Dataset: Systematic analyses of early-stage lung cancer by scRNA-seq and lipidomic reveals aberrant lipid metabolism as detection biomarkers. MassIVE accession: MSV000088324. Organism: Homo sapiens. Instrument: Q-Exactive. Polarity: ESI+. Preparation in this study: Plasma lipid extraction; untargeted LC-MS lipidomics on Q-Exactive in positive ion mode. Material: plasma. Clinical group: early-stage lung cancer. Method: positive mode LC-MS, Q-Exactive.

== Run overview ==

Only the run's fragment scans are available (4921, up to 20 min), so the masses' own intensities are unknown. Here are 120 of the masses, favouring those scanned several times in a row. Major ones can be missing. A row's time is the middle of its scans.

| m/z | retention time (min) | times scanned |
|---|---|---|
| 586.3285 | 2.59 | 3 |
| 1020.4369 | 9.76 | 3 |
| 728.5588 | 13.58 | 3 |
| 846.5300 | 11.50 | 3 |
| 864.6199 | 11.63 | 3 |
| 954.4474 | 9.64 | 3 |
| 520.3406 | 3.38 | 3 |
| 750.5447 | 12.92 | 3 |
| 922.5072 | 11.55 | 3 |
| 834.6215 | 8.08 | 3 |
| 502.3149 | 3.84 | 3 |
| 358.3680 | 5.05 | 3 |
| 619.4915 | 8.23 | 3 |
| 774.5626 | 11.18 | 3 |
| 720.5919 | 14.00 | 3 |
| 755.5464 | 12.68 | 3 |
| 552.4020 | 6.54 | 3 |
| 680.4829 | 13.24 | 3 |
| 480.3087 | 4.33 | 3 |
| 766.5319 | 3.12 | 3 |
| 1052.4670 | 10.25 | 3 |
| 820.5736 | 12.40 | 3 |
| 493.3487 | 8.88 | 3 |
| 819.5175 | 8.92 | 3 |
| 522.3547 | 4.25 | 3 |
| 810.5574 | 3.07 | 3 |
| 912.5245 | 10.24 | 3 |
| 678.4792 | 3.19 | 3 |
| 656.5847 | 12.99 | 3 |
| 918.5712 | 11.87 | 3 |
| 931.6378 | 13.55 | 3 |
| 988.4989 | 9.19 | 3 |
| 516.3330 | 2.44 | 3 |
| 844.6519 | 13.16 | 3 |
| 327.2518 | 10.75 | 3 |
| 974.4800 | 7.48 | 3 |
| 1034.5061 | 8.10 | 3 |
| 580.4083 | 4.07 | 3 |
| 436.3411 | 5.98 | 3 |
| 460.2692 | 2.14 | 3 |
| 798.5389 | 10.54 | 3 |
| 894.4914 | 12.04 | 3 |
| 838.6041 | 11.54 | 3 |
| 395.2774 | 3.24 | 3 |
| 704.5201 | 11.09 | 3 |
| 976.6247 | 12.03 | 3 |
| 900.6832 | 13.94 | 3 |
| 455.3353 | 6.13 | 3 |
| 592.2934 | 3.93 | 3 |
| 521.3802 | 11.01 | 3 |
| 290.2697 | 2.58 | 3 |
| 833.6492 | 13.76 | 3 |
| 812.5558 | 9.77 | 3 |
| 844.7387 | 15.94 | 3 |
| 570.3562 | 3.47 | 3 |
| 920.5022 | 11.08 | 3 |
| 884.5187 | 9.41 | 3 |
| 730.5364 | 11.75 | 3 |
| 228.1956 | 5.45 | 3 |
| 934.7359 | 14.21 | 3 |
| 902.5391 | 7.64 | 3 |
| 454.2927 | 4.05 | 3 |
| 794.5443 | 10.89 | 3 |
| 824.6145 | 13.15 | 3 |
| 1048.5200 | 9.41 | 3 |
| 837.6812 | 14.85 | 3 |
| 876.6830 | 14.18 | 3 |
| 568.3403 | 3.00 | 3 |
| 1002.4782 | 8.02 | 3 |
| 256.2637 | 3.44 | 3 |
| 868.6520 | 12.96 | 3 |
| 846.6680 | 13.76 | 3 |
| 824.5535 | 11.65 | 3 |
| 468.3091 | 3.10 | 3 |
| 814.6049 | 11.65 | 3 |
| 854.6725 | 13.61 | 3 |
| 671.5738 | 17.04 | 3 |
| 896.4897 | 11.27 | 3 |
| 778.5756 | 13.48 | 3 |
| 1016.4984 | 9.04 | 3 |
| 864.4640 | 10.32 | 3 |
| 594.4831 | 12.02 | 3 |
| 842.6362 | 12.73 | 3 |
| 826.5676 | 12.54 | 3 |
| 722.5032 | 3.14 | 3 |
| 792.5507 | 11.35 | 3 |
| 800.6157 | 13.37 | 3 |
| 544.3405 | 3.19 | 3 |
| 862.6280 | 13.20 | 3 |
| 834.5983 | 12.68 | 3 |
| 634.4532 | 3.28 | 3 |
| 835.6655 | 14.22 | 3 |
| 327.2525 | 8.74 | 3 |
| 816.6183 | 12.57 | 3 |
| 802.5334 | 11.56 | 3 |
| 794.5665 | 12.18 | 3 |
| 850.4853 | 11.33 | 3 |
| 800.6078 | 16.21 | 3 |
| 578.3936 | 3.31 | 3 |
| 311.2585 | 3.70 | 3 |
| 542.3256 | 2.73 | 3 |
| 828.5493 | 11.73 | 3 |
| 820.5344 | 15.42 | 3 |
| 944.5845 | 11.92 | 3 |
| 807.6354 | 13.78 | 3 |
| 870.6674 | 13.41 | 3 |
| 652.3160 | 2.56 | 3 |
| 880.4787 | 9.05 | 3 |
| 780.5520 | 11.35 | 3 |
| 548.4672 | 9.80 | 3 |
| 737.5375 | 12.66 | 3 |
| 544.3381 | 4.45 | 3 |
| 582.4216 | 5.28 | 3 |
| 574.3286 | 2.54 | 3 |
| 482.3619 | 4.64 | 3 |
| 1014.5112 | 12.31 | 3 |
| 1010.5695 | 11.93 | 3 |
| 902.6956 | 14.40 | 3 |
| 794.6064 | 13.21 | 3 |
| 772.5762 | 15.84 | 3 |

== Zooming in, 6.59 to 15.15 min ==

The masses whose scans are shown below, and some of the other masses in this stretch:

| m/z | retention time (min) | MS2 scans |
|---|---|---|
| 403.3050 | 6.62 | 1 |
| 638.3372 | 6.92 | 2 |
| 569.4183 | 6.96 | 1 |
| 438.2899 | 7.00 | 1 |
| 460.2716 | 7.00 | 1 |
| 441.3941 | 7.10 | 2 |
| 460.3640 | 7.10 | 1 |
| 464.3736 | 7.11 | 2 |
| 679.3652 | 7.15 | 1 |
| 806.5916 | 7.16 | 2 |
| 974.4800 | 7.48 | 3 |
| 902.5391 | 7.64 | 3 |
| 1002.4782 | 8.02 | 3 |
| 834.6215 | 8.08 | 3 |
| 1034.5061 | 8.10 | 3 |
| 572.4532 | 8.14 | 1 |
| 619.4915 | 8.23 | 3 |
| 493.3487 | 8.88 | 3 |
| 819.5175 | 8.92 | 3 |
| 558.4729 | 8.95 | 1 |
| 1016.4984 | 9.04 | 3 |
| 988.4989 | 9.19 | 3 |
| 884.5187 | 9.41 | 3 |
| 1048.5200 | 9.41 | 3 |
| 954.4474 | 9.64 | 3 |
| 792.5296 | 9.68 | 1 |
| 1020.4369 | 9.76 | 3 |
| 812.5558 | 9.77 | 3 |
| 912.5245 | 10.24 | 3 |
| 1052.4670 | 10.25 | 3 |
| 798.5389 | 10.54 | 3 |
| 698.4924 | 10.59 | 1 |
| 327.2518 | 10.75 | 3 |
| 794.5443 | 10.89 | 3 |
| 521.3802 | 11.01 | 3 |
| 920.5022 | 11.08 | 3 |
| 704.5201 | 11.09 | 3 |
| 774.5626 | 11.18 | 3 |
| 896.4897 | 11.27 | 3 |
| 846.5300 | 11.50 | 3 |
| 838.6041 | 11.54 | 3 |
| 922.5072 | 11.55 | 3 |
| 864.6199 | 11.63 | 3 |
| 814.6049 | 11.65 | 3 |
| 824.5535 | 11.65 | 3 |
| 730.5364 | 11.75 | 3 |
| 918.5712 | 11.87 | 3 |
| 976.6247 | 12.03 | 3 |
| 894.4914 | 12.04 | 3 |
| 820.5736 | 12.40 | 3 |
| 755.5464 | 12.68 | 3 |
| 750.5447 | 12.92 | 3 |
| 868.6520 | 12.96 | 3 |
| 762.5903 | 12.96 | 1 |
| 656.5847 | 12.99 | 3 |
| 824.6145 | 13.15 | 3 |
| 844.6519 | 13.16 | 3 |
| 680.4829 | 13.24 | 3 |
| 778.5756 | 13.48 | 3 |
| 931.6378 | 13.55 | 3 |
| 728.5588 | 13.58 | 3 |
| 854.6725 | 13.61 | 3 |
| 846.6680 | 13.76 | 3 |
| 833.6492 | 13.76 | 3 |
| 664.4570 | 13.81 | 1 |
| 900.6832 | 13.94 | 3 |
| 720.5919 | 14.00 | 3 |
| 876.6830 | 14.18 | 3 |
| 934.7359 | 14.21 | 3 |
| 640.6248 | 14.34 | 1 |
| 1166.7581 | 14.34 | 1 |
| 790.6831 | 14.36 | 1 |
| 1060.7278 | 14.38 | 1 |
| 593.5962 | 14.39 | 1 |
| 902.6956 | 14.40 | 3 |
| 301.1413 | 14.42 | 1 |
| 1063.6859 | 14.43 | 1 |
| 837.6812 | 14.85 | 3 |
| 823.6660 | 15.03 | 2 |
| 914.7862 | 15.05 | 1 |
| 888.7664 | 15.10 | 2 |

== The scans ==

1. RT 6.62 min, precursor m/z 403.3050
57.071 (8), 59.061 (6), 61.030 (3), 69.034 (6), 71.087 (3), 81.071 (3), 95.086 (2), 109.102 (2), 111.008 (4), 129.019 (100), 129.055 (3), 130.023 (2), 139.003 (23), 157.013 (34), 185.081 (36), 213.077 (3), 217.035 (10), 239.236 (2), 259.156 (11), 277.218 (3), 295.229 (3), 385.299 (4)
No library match. Formula: undetermined. Low-mass fragments fit 59.061 C2H7N2+, 57.071 C4H9+.

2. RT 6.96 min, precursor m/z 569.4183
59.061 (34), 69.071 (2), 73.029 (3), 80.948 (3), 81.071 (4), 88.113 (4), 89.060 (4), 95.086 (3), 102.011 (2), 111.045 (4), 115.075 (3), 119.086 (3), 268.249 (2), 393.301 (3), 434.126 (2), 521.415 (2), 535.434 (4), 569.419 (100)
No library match. Candidate ion formulas, none certain: C31H57N2O7+ 0.09. Mass differences fit H2S to 535.434. Low-mass fragments fit 95.086 C7H11+, 89.060 C4H9O2+, 88.113 C5H14N+, 81.071 C6H9+, 59.061 C2H7N2+.

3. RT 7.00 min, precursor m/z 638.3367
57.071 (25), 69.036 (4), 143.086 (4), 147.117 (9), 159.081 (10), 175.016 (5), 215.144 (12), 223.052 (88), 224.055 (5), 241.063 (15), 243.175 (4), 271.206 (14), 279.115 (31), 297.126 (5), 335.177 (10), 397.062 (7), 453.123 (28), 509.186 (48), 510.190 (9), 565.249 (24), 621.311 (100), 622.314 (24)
Tentatively CC(C)(C)c1ccc(OP2OCC3(CO2)COP(=O)(Oc2ccc(C(C)(C)C)cc2C(C)(C)C)OC3)c(C(C)(C)C)c1 (C33H50O7P2, [M+NH4]+). (p = 0.55).
Structure candidates for C33H50O7P2 [M+NH4]+, most likely first:
- CC(C)(C)c1ccc(OP2OCC3(CO2)COP(=O)(Oc2ccc(C(C)(C)C)cc2C(C)(C)C)OC3)c(C(C)(C)C)c1, p=0.55
- not listed, p=0.45

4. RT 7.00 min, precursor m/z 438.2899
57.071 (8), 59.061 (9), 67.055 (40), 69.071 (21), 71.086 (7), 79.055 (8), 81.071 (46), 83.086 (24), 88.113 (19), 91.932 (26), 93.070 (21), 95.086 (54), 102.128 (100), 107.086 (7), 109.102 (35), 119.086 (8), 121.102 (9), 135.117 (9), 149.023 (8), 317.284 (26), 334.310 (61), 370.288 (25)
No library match. Formula: undetermined. Low-mass fragments fit 109.102 C8H13+, 102.128 C6H16N+, 95.086 C7H11+, 81.071 C6H9+, 67.055 C5H7+.

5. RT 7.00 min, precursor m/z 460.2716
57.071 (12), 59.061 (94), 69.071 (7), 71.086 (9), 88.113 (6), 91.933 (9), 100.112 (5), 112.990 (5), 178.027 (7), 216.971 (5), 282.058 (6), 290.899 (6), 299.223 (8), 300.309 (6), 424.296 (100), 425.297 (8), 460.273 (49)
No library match. Formula: undetermined. Mass differences fit HCl to 424.296. Low-mass fragments fit 88.113 C5H14N+, 71.086 C5H11+, 69.071 C5H9+, 59.061 C2H7N2+, 57.071 C4H9+.

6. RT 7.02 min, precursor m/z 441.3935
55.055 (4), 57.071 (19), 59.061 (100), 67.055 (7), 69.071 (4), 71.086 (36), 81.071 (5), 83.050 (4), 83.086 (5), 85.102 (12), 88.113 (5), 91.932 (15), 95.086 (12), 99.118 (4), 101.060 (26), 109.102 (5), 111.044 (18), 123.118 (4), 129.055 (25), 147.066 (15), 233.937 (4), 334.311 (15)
C27H53O4+; most likely C27H52O4 as [M+H]+. No structure assigned. (p = 0.87). Likely class: Fatty Acyls.
Structure candidates for C27H52O4 [M+H]+, most likely first:
- CCCCCCCCCCCCCOC(=O)CCCCC(=O)OCCCCCCCC (in silico), p=0.14
- not listed, p=0.86

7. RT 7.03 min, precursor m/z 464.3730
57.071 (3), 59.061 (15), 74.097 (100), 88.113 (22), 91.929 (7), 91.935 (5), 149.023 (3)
Ion formula probably C28H50NO4+. A better scan would help confirm this. (p = 0.83)

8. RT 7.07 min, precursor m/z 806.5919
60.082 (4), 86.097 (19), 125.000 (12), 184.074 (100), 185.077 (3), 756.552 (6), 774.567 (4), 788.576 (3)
A weak lead: PC 35:1;O2, C43H84NO10P, [M+H]+. (p = 0.57)

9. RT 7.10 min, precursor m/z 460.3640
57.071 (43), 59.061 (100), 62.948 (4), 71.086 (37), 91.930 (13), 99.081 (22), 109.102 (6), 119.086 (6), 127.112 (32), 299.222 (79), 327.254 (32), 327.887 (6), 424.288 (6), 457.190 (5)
Ion formula C25H50NO6+; adduct and structure open. (p = 1.00) Likely class: Glycerolipids.

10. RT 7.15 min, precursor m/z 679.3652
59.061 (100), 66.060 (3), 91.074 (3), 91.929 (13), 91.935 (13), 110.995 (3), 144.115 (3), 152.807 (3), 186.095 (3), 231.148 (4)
Ion formula probably C35H57N2O7P2+. Another ion of the same compound would help confirm this. (p = 0.63)

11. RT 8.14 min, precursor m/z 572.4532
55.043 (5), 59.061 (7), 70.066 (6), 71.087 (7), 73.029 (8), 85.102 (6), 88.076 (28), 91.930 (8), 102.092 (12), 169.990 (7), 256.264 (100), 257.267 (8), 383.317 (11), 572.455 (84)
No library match. Formula: undetermined. Low-mass fragments fit 88.076 C4H10NO+, 73.029 C3H5O2+, 71.087 C5H11+, 70.066 C4H8N+, 59.061 C2H7N2+.

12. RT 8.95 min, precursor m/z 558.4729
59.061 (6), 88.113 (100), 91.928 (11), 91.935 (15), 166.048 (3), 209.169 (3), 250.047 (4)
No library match. Formula: undetermined. Low-mass fragments fit 88.113 C5H14N+, 59.061 C2H7N2+.

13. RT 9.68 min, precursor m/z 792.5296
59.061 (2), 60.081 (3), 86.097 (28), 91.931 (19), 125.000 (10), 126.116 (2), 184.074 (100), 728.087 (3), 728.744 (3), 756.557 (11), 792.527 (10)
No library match. Formula: undetermined. Mass differences fit HCl to 756.557. Low-mass fragments fit 86.097 C5H12N+.

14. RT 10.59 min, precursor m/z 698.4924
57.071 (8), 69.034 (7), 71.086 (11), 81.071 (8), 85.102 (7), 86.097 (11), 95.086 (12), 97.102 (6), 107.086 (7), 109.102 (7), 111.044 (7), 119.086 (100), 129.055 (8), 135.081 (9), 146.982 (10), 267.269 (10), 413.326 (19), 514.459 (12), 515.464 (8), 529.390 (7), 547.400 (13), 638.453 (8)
C42H68NO7+; most likely C42H64O7 as [M+NH4]+. No structure assigned. (p = 0.90).
Structure candidates for C42H64O7 [M+NH4]+, most likely first:
- CCCCCCCCCCCCCCCCCC(=O)OCC(O)C1OC(c2ccc(C)c(C)c2)OC2COC(c3ccc(C)c(C)c3)OC21, p=0.47
- not listed, p=0.53

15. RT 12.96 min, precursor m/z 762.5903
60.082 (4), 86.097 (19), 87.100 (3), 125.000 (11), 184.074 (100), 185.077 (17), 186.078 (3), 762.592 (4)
Likely the lipid PC 34:1 (C42H82NO8P, [M+H]+). The selected precursor is its M+2 isotope peak. (p = 0.79)

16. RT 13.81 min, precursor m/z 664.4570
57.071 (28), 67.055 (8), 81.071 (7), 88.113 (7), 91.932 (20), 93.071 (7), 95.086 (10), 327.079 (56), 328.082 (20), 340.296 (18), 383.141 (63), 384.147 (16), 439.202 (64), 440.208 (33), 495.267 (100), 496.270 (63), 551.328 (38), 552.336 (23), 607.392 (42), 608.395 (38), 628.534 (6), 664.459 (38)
C42H64O4P+; most likely C42H63O4P as [M+H]+. No structure assigned. The selected precursor is its M+1 isotope peak. (p = 0.75)

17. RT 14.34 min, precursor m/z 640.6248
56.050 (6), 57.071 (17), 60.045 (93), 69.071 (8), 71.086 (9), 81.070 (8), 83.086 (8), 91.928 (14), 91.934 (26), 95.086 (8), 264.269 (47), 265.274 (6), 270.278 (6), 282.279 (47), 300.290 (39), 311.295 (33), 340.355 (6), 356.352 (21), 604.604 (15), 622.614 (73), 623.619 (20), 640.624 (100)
A weak lead: Cer 40:0;O3, C40H81NO4, [M+H]+. (p = 0.60)

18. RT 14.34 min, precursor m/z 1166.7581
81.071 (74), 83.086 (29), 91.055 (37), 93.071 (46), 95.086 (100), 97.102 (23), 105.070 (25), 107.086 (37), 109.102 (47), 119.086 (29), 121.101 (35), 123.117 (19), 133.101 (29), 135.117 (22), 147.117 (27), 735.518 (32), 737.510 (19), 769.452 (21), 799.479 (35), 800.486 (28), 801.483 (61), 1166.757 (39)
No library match. Formula: undetermined. Low-mass fragments fit 109.102 C8H13+, 107.086 C8H11+, 95.086 C7H11+, 93.071 C7H9+, 81.071 C6H9+.

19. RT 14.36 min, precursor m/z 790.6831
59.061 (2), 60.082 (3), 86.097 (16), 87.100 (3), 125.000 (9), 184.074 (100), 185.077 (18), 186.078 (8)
Likely the lipid SM 40:0;O2 (C45H93N2O6P, [M+H]+). The selected precursor is its M+1 isotope peak. (p = 0.86)

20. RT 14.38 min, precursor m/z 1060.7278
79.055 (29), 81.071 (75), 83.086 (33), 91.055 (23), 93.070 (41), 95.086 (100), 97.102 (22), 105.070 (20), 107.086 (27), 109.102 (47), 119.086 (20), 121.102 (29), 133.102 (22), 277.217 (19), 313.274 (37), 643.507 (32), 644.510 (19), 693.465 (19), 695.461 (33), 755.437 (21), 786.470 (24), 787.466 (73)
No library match. Formula: undetermined. Low-mass fragments fit 109.102 C8H13+, 95.086 C7H11+, 93.070 C7H9+, 83.086 C6H11+, 81.071 C6H9+.

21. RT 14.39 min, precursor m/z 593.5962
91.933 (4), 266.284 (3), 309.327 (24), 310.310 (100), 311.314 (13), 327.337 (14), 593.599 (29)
[M+H]+ of C38H76N2O2; probably CCCCCCCCCCCCCCCCCC(=O)NCCNC(=O)CCCCCCCCCCCCCCCCC or a near isomer. (p = 0.75) Likely class: Fatty Acyls.

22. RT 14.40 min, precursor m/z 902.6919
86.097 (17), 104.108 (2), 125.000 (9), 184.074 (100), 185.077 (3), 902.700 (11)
Ion formula probably C50H97NO10P+. (p = 0.79) Likely class: Glycerophospholipids.

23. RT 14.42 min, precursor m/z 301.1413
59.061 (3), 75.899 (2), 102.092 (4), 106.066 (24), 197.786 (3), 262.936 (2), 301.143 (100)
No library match. Formula: undetermined. Low-mass fragments fit 106.066 C7H8N+, 59.061 C2H7N2+.

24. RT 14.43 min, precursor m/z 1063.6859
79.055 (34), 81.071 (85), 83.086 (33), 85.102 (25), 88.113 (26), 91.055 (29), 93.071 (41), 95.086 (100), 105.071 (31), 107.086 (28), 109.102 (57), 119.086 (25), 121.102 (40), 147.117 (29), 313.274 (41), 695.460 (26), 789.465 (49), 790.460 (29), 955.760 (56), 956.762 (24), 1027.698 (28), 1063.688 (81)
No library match. Formula: undetermined. Low-mass fragments fit 121.102 C9H13+, 109.102 C8H13+, 95.086 C7H11+, 93.071 C7H9+, 81.071 C6H9+.

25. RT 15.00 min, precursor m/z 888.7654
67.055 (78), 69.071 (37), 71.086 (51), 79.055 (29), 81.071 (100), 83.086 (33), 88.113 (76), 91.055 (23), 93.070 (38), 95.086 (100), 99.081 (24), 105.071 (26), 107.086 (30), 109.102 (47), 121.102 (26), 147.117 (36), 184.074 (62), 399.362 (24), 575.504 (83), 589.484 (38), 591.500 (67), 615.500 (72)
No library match. Formula: undetermined. Low-mass fragments fit 95.086 C7H11+, 88.113 C5H14N+, 81.071 C6H9+, 71.086 C5H11+, 67.055 C5H7+.

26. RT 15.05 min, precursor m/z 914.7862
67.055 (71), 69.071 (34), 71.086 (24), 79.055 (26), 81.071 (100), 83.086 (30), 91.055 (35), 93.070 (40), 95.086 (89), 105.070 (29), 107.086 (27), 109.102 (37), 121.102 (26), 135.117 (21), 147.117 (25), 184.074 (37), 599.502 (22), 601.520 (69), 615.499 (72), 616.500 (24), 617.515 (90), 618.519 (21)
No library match. Formula: undetermined. Low-mass fragments fit 109.102 C8H13+, 95.086 C7H11+, 93.070 C7H9+, 81.071 C6H9+, 67.055 C5H7+.

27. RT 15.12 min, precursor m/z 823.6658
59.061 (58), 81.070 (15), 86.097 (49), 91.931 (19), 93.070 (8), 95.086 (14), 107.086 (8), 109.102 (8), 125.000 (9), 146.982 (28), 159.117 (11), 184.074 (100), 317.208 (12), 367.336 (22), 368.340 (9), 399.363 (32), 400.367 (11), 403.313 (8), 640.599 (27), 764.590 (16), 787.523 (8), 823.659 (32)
Ion formula probably C46H93N2NaO6P+. (p = 0.66)

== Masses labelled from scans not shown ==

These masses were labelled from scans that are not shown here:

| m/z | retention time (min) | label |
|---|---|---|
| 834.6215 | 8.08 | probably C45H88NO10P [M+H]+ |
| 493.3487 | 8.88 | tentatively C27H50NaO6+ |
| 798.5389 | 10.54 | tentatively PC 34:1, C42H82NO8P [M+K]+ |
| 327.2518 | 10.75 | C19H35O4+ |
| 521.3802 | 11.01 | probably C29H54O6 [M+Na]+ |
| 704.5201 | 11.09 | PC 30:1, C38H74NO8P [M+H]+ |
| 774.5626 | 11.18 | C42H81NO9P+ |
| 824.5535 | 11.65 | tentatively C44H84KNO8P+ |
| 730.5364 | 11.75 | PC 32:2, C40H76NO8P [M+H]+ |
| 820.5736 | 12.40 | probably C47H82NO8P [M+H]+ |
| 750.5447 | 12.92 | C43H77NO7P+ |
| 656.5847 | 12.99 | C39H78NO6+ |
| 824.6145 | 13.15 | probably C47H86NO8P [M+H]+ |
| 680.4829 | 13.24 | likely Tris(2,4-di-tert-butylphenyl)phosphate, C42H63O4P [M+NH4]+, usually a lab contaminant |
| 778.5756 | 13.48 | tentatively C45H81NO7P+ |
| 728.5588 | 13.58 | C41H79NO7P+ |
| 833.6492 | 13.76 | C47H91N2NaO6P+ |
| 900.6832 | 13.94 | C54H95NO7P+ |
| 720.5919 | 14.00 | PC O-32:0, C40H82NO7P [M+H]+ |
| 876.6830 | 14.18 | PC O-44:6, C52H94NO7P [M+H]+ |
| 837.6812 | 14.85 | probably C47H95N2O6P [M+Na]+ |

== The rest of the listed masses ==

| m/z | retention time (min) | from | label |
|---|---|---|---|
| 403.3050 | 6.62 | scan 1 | unassigned |
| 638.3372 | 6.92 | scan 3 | tentatively CC(C)(C)c1ccc(OP2OCC3(CO2)COP(=O)(Oc2ccc(C(C)(C)C)cc2C(C)(C)C)OC3)c(C(C)(C)C)c1, C33H50O7P2 [M+NH4]+, usually a lab contaminant |
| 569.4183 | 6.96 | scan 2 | unassigned |
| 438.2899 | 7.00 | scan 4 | unassigned |
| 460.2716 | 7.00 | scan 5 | unassigned |
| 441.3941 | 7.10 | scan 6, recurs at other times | probably C27H52O4 [M+H]+ (perhaps background, or a peak's tail) |
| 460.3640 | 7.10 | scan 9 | C25H50NO6+ |
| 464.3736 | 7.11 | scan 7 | tentatively C28H50NO4+ |
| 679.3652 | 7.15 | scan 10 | tentatively C35H57N2O7P2+ |
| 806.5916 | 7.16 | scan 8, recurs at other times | tentatively PC 35:1;O2, C43H84NO10P [M+H]+ (perhaps background, or a peak's tail) |
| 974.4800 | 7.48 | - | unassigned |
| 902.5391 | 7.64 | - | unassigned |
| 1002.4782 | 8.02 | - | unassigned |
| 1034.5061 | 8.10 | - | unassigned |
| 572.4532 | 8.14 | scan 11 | unassigned |
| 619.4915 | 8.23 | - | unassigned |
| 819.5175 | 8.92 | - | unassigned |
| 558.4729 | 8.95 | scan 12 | unassigned |
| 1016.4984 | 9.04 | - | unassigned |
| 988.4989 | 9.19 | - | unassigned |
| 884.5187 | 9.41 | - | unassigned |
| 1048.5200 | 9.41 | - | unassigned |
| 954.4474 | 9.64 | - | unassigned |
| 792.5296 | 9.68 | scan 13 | unassigned |
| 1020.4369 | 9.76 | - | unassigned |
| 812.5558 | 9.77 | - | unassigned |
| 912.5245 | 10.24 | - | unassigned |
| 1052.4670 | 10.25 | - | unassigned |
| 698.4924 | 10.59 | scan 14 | probably C42H64O7 [M+NH4]+ |
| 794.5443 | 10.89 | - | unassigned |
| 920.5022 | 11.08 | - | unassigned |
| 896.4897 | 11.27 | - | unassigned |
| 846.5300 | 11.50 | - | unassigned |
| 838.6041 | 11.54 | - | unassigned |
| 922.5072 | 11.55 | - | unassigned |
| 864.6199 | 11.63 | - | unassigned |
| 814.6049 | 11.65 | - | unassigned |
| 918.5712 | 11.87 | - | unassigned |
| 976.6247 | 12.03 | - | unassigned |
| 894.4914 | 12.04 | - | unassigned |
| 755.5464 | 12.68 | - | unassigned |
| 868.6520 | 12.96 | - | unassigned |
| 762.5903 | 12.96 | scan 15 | perhaps an isotope peak of C42H83NO8P+ |
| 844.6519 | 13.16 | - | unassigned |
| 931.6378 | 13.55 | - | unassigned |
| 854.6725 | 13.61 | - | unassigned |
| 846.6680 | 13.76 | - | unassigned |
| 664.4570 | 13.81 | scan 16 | perhaps an isotope peak of C42H64O4P+ |
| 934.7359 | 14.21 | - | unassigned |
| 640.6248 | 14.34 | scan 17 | tentatively Cer 40:0;O3, C40H81NO4 [M+H]+ |
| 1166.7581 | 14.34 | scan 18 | unassigned |
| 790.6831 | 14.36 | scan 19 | perhaps an isotope peak of C45H94N2O6P+ |
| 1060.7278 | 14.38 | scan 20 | unassigned |
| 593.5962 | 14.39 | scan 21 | likely CCCCCCCCCCCCCCCCCC(=O)NCCNC(=O)CCCCCCCCCCCCCCCCC or an isomer, C38H76N2O2 [M+H]+, usually a lab contaminant |
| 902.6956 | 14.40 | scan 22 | tentatively C50H97NO10P+ |
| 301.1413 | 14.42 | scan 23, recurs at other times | unassigned (perhaps background, or a peak's tail) |
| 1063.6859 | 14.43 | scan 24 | unassigned |
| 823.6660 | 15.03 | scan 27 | tentatively C46H93N2NaO6P+ |
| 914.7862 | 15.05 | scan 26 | unassigned |
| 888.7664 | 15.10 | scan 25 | unassigned |